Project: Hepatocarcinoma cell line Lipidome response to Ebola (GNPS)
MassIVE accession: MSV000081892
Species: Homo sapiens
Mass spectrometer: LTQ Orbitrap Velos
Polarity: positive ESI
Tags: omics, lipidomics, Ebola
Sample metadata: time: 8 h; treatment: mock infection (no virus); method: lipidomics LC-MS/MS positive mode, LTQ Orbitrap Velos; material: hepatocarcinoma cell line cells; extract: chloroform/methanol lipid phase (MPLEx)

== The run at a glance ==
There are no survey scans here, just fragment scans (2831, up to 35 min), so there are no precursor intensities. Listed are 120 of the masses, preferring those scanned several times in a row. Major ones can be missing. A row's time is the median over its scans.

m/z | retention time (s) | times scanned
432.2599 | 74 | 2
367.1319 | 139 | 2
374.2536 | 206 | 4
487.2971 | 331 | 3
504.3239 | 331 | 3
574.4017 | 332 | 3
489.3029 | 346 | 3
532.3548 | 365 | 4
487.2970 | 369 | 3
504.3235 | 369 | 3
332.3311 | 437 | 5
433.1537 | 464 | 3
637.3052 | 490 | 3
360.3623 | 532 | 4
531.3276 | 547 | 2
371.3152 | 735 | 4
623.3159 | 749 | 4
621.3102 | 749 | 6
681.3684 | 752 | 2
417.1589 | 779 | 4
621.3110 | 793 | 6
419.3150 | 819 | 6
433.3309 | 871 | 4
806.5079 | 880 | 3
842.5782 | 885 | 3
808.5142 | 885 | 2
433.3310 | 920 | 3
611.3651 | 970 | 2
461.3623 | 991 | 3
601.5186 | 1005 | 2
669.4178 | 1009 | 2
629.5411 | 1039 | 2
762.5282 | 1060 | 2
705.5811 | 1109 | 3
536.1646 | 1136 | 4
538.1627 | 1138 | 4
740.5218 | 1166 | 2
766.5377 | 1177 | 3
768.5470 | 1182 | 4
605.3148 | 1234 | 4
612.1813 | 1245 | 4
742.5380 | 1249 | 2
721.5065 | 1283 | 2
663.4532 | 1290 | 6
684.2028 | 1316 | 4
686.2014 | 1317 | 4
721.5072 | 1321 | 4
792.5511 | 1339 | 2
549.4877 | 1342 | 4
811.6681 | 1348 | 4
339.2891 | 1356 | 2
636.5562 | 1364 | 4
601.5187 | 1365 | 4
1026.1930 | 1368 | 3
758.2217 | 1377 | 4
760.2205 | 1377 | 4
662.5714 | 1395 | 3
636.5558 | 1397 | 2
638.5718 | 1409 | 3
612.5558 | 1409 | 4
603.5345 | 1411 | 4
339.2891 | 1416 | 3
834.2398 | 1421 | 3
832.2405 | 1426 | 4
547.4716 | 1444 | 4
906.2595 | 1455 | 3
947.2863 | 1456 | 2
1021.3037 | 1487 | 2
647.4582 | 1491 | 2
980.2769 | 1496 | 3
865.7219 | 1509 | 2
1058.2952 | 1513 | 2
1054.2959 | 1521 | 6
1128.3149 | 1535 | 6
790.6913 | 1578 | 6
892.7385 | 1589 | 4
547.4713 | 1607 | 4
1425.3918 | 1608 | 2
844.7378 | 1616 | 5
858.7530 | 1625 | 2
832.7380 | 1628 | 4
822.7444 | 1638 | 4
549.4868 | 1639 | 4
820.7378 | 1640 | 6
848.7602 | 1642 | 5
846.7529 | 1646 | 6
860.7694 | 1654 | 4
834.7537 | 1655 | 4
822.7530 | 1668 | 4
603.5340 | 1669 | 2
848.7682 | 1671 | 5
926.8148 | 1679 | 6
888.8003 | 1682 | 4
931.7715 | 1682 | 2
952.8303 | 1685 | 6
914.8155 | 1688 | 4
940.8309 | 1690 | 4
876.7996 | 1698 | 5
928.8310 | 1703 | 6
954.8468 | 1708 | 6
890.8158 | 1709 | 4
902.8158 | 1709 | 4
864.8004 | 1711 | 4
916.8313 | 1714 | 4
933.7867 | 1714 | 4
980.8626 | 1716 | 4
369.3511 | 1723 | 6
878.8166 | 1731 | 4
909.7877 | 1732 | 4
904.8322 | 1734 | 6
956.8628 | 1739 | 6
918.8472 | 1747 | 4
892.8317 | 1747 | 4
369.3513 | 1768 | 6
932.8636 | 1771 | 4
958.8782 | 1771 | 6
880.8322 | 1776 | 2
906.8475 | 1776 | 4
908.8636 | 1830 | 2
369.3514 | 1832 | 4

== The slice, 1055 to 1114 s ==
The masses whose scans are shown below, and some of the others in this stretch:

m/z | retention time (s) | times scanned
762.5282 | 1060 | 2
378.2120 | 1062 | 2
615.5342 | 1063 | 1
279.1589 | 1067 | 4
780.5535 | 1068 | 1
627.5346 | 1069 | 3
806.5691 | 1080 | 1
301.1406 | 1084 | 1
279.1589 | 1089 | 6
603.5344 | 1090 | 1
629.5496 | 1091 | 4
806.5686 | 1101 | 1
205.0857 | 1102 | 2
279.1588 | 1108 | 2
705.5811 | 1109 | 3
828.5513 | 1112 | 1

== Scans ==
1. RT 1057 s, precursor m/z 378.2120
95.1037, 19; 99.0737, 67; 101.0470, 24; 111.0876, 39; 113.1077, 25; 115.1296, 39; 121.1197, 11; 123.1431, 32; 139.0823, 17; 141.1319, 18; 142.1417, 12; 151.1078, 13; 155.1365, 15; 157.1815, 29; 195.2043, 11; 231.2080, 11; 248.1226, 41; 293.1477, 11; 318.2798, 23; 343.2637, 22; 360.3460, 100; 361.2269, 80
Fragments with one fitting formula: 151.1078 C5H15N2O3+, 113.1077 C6H13N2+. Formula: undetermined. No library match.

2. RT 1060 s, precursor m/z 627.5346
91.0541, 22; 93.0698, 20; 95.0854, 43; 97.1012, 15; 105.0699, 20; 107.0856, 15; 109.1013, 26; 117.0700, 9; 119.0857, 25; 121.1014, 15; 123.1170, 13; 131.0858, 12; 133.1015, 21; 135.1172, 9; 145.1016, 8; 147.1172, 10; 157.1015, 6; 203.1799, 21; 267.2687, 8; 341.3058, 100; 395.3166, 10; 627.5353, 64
Best ion formula, uncertain: C41H71O4+.
Peak formulas, by exact mass:
- 91.0541 C7H7+
- 93.0698 C7H9+
- 95.0854 C7H11+
- 97.1012 C7H13+
- 105.0699 C8H9+
- 107.0856 C8H11+
- 109.1013 C8H13+
- 117.0700 C9H9+
- 119.0857 C9H11+
- 121.1014 C9H13+
- 123.1170 C9H15+
- 131.0858 C10H11+
- 133.1015 C10H13+
- 135.1172 C10H15+
- 145.1016 C11H13+
- 147.1172 C11H15+
- 157.1015 C12H13+
- 203.1799 C15H23+
- 267.2687 C18H35O+
- 341.3058 C21H41O3+
- 395.3166 C24H43O4+
- 627.5353 C41H71O4+ precursor

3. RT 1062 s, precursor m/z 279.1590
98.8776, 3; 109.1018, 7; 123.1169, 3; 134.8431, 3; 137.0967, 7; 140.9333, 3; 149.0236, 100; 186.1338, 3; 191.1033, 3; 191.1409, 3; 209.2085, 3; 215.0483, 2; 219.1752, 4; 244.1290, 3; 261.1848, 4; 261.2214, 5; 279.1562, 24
Ion C16H23O4+, likely [M+H]+ of C16H22O4; structure open. Likely class: Benzene and substituted derivatives. This scan alone may not settle the call.
Peak formulas, by exact mass:
- 109.1018 C8H13+
- 137.0967 C9H13O+
- 149.0236 C8H5O3+
- 279.1562 C16H23O4+ precursor

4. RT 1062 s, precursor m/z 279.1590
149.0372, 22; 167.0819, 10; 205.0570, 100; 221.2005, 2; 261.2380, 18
Ion formula C16H23O4+; adduct and structure open. This scan alone may not settle the call. Some main peaks are unassigned, so the spectrum may be mixed.

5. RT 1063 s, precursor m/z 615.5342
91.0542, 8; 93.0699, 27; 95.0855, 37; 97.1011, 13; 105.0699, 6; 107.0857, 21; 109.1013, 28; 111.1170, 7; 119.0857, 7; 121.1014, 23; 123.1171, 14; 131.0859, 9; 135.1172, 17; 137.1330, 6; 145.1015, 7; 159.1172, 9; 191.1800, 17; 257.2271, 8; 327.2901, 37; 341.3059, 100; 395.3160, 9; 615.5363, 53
Best ion formula, uncertain: C40H71O4+. Likely class: Glycerolipids.
Peak formulas, by exact mass:
- 91.0542 C7H7+
- 93.0699 C7H9+
- 95.0855 C7H11+
- 97.1011 C7H13+
- 105.0699 C8H9+
- 107.0857 C8H11+
- 109.1013 C8H13+
- 111.1170 C8H15+
- 119.0857 C9H11+
- 121.1014 C9H13+
- 123.1171 C9H15+
- 131.0859 C10H11+
- 135.1172 C10H15+
- 137.1330 C10H17+
- 145.1015 C11H13+
- 159.1172 C12H15+
- 191.1800 C14H23+
- 257.2271 C19H29+
- 327.2901 C20H39O3+
- 341.3059 C21H41O3+
- 395.3160 C24H43O4+
- 615.5363 C40H71O4+ precursor

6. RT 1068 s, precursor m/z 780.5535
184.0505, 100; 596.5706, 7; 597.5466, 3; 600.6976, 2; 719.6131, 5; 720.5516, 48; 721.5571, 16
Best ion formula, uncertain: C44H79NO8P+. This scan alone may not settle the call.

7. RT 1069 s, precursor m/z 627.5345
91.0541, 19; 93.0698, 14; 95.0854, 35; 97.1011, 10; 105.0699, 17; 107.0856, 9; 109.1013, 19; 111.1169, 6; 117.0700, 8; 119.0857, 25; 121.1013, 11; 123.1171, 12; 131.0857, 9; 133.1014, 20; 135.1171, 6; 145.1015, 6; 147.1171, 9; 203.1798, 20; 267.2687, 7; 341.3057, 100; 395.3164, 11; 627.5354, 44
Best ion formula, uncertain: C41H71O4+.
Peak formulas, by exact mass:
- 91.0541 C7H7+
- 93.0698 C7H9+
- 95.0854 C7H11+
- 97.1011 C7H13+
- 105.0699 C8H9+
- 107.0856 C8H11+
- 109.1013 C8H13+
- 111.1169 C8H15+
- 117.0700 C9H9+
- 119.0857 C9H11+
- 121.1013 C9H13+
- 123.1171 C9H15+
- 131.0857 C10H11+
- 133.1014 C10H13+
- 135.1171 C10H15+
- 145.1015 C11H13+
- 147.1171 C11H15+
- 203.1798 C15H23+
- 267.2687 C18H35O+
- 341.3057 C21H41O3+
- 395.3164 C24H43O4+
- 627.5354 C41H71O4+ precursor

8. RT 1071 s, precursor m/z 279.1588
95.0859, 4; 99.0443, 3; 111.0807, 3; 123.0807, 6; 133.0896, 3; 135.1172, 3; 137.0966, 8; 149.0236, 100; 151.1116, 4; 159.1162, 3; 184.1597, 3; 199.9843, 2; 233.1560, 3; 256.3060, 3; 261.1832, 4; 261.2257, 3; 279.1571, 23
Ion C16H23O4+, likely [M+H]+ of C16H22O4; structure open.
Peak formulas, by exact mass:
- 123.0807 C8H11O+
- 137.0966 C9H13O+
- 149.0236 C8H5O3+
- 151.1116 C10H15O+
- 279.1571 C16H23O4+ precursor

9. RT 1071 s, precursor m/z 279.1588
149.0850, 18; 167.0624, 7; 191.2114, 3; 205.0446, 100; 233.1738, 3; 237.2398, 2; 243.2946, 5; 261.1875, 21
Ion formula C16H23O4+; adduct and structure open. This scan alone may not settle the call. Some main peaks are unassigned, so the spectrum may be mixed.

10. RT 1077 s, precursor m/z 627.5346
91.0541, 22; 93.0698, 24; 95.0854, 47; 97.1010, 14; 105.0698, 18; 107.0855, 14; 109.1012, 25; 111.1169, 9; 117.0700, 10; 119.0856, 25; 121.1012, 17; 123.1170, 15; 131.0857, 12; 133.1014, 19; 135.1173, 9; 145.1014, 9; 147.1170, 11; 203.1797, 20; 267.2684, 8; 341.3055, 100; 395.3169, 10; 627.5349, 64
Best ion formula, uncertain: C41H71O4+.
Peak formulas, by exact mass:
- 91.0541 C7H7+
- 93.0698 C7H9+
- 95.0854 C7H11+
- 97.1010 C7H13+
- 105.0698 C8H9+
- 107.0855 C8H11+
- 109.1012 C8H13+
- 111.1169 C8H15+
- 117.0700 C9H9+
- 119.0856 C9H11+
- 121.1012 C9H13+
- 123.1170 C9H15+
- 131.0857 C10H11+
- 133.1014 C10H13+
- 135.1173 C10H15+
- 145.1014 C11H13+
- 147.1170 C11H15+
- 203.1797 C15H23+
- 267.2684 C18H35O+
- 341.3055 C21H41O3+
- 395.3169 C24H43O4+
- 627.5349 C41H71O4+ precursor

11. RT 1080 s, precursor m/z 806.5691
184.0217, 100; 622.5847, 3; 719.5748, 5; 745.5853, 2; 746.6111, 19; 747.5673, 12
Best ion formula, uncertain: C46H81NO8P+.

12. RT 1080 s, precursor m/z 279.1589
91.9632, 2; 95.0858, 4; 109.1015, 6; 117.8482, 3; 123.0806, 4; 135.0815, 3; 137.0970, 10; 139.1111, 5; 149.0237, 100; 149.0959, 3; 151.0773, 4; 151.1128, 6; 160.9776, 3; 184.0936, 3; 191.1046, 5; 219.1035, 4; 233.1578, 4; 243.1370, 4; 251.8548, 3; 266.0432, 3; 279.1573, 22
Ion C16H23O4+, likely [M+H]+ of C16H22O4; structure open.
Peak formulas, by exact mass:
- 109.1015 C8H13+
- 137.0970 C9H13O+
- 139.1111 C9H15O+
- 149.0237 C8H5O3+
- 151.1128 C10H15O+
- 279.1573 C16H23O4+ precursor
Structure candidates for C16H22O4 [M+H]+, most likely first:
- 0.12 Dibutyl phthalate, CCCCOC(=O)c1ccccc1C(=O)OCCCC
- 0.05 Diisobutyl phthalate, CC(C)COC(=O)c1ccccc1C(=O)OCC(C)C
- 0.05 Octyl hydrogen phthalate, CCCCCCCCOC(=O)c1ccccc1C(=O)O
- 0.78 something else

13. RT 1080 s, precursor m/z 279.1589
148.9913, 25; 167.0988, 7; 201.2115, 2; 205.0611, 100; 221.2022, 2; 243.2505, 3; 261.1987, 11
Ion formula C16H23O4+; adduct and structure open. This scan alone may not settle the call. Some main peaks are unassigned, so the spectrum may be mixed.

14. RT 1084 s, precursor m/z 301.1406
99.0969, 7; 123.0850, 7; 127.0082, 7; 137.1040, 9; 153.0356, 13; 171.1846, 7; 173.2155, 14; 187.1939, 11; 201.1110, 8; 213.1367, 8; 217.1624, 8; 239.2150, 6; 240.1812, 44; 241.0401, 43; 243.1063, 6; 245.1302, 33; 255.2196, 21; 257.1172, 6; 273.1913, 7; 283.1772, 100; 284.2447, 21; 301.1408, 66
Best ion formula, uncertain: C16H22NaO4+. Some main peaks are unassigned, so the spectrum may be mixed.

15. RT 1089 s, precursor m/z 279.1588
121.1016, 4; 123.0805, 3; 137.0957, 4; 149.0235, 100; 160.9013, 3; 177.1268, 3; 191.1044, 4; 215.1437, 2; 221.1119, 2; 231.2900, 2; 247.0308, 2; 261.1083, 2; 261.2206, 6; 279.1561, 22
Ion C16H23O4+, likely [M+H]+ of C16H22O4; structure open.
Peak formulas, by exact mass:
- 137.0957 C9H13O+
- 149.0235 C8H5O3+
- 279.1561 C16H23O4+ precursor

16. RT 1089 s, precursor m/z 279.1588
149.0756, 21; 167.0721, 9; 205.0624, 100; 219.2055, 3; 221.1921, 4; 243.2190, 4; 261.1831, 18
Ion formula C16H23O4+; adduct and structure open. This scan alone may not settle the call. Some main peaks are unassigned, so the spectrum may be mixed.

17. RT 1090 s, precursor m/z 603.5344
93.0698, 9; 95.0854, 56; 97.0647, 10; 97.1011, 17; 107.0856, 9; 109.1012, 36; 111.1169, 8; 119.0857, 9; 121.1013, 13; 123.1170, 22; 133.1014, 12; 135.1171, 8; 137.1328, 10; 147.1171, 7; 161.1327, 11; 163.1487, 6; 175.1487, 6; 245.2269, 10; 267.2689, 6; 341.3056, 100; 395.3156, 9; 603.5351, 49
Ion C39H71O4+, likely [M+H-H2O]+ of C39H72O5; structure open. Likely class: Glycerolipids.
Peak formulas, by exact mass:
- 93.0698 C7H9+
- 95.0854 C7H11+
- 97.0647 C6H9O+
- 97.1011 C7H13+
- 107.0856 C8H11+
- 109.1012 C8H13+
- 111.1169 C8H15+
- 119.0857 C9H11+
- 121.1013 C9H13+
- 123.1170 C9H15+
- 133.1014 C10H13+
- 135.1171 C10H15+
- 137.1328 C10H17+
- 147.1171 C11H15+
- 161.1327 C12H17+
- 163.1487 C12H19+
- 175.1487 C13H19+
- 245.2269 C18H29+
- 267.2689 C18H35O+
- 341.3056 C21H41O3+
- 395.3156 C24H43O4+
- 603.5351 C39H71O4+ precursor

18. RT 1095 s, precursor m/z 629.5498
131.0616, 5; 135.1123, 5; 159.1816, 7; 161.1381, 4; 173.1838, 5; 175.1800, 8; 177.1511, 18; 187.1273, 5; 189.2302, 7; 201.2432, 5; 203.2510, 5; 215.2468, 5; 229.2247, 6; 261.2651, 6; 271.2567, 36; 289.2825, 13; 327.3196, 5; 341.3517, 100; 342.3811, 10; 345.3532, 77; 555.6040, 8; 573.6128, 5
Best ion formula, uncertain: C41H73O4+.

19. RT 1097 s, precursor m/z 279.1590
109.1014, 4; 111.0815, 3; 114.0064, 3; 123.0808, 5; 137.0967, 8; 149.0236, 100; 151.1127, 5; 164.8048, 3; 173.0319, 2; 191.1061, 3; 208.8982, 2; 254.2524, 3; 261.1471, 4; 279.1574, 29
[M+H]+ of C16H22O4; a weak lead is Dibutyl phthalate, CCCCOC(=O)c1ccccc1C(=O)OCCCC or something close to it.
Peak formulas, by exact mass:
- 109.1014 C8H13+
- 123.0808 C8H11O+
- 137.0967 C9H13O+
- 149.0236 C8H5O3+
- 151.1127 C10H15O+
- 279.1574 C16H23O4+ precursor

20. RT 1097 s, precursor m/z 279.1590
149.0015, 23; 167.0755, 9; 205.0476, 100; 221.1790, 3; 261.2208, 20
Ion formula C16H23O4+; adduct and structure open. This scan alone may not settle the call. Some main peaks are unassigned, so the spectrum may be mixed.

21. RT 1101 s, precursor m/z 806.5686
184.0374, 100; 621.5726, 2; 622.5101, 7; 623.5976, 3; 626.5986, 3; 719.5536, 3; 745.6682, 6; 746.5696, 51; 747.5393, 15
Ion C46H81NO8P+, likely [M+H]+ of C46H80NO8P; structure open.
Peak formulas, by exact mass:
- 184.0374 C4H11NO5P+

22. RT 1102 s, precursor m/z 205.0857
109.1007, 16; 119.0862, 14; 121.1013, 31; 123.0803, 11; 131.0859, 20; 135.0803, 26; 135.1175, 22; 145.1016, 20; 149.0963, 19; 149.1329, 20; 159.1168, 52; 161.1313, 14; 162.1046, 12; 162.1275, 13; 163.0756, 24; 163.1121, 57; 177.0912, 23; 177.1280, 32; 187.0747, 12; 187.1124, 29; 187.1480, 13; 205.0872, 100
Best ion formula, uncertain: C12H13O3+. This scan alone may not settle the call.

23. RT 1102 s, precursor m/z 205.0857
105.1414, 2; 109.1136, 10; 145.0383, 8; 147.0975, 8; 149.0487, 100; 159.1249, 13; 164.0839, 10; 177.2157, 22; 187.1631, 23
Reads as siloxane background ion. This scan alone may not settle the call.

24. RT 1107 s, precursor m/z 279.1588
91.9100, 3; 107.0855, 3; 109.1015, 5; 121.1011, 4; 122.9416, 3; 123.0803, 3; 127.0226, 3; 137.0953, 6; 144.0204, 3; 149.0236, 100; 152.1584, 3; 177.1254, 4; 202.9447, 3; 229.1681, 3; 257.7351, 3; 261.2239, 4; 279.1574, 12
Ion C16H23O4+, likely [M+H]+ of C16H22O4; structure open.
Peak formulas, by exact mass:
- 109.1015 C8H13+
- 137.0953 C9H13O+
- 149.0236 C8H5O3+
- 279.1574 C16H23O4+ precursor

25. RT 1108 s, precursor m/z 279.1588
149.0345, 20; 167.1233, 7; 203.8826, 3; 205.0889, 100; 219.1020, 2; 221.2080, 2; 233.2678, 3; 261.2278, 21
Ion formula C16H23O4+; adduct and structure open. This scan alone may not settle the call. Some main peaks are unassigned, so the spectrum may be mixed.

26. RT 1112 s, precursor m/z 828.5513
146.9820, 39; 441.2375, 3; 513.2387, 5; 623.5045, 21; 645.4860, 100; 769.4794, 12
Ion C46H80NNaO8P+, likely [M+Na]+ of C46H80NO8P; structure open.
Peak formulas, by exact mass:
- 146.9820 C2H5NaO4P+
- 513.2387 C27H39NaO6P+
- 623.5045 C41H67O4+
- 769.4794 C43H71NaO8P+ (loss of C3H9N)

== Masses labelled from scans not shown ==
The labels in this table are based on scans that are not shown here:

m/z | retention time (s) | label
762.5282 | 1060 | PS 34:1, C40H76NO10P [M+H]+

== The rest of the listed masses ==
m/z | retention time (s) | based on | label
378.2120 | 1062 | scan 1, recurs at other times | not assigned (perhaps background, or a peak's tail)
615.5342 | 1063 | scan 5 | tentatively C40H71O4+
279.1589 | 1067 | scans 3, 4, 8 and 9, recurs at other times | probably C16H22O4 [M+H]+ (perhaps background, or a peak's tail)
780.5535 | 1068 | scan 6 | tentatively C44H79NO8P+
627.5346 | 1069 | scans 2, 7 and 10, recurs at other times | tentatively C41H71O4+ (perhaps background, or a peak's tail)
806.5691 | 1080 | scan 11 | tentatively C46H81NO8P+
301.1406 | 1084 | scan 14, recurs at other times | tentatively C16H22NaO4+ (the spectrum may be mixed) (perhaps background, or a peak's tail)
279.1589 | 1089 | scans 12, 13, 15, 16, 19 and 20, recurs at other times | tentatively Dibutyl phthalate or an isomer, C16H22O4 [M+H]+, usually a lab contaminant (perhaps background, or a peak's tail)
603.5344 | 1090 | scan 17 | probably C39H72O5 [M+H-H2O]+
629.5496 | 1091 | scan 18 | tentatively C41H73O4+
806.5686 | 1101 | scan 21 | probably C46H80NO8P [M+H]+
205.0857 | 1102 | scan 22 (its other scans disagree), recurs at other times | tentatively C12H13O3+ (perhaps background, or a peak's tail)
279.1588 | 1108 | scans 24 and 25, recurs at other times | probably C16H22O4 [M+H]+ (perhaps background, or a peak's tail)
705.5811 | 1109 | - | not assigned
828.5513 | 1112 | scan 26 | probably C46H80NO8P [M+Na]+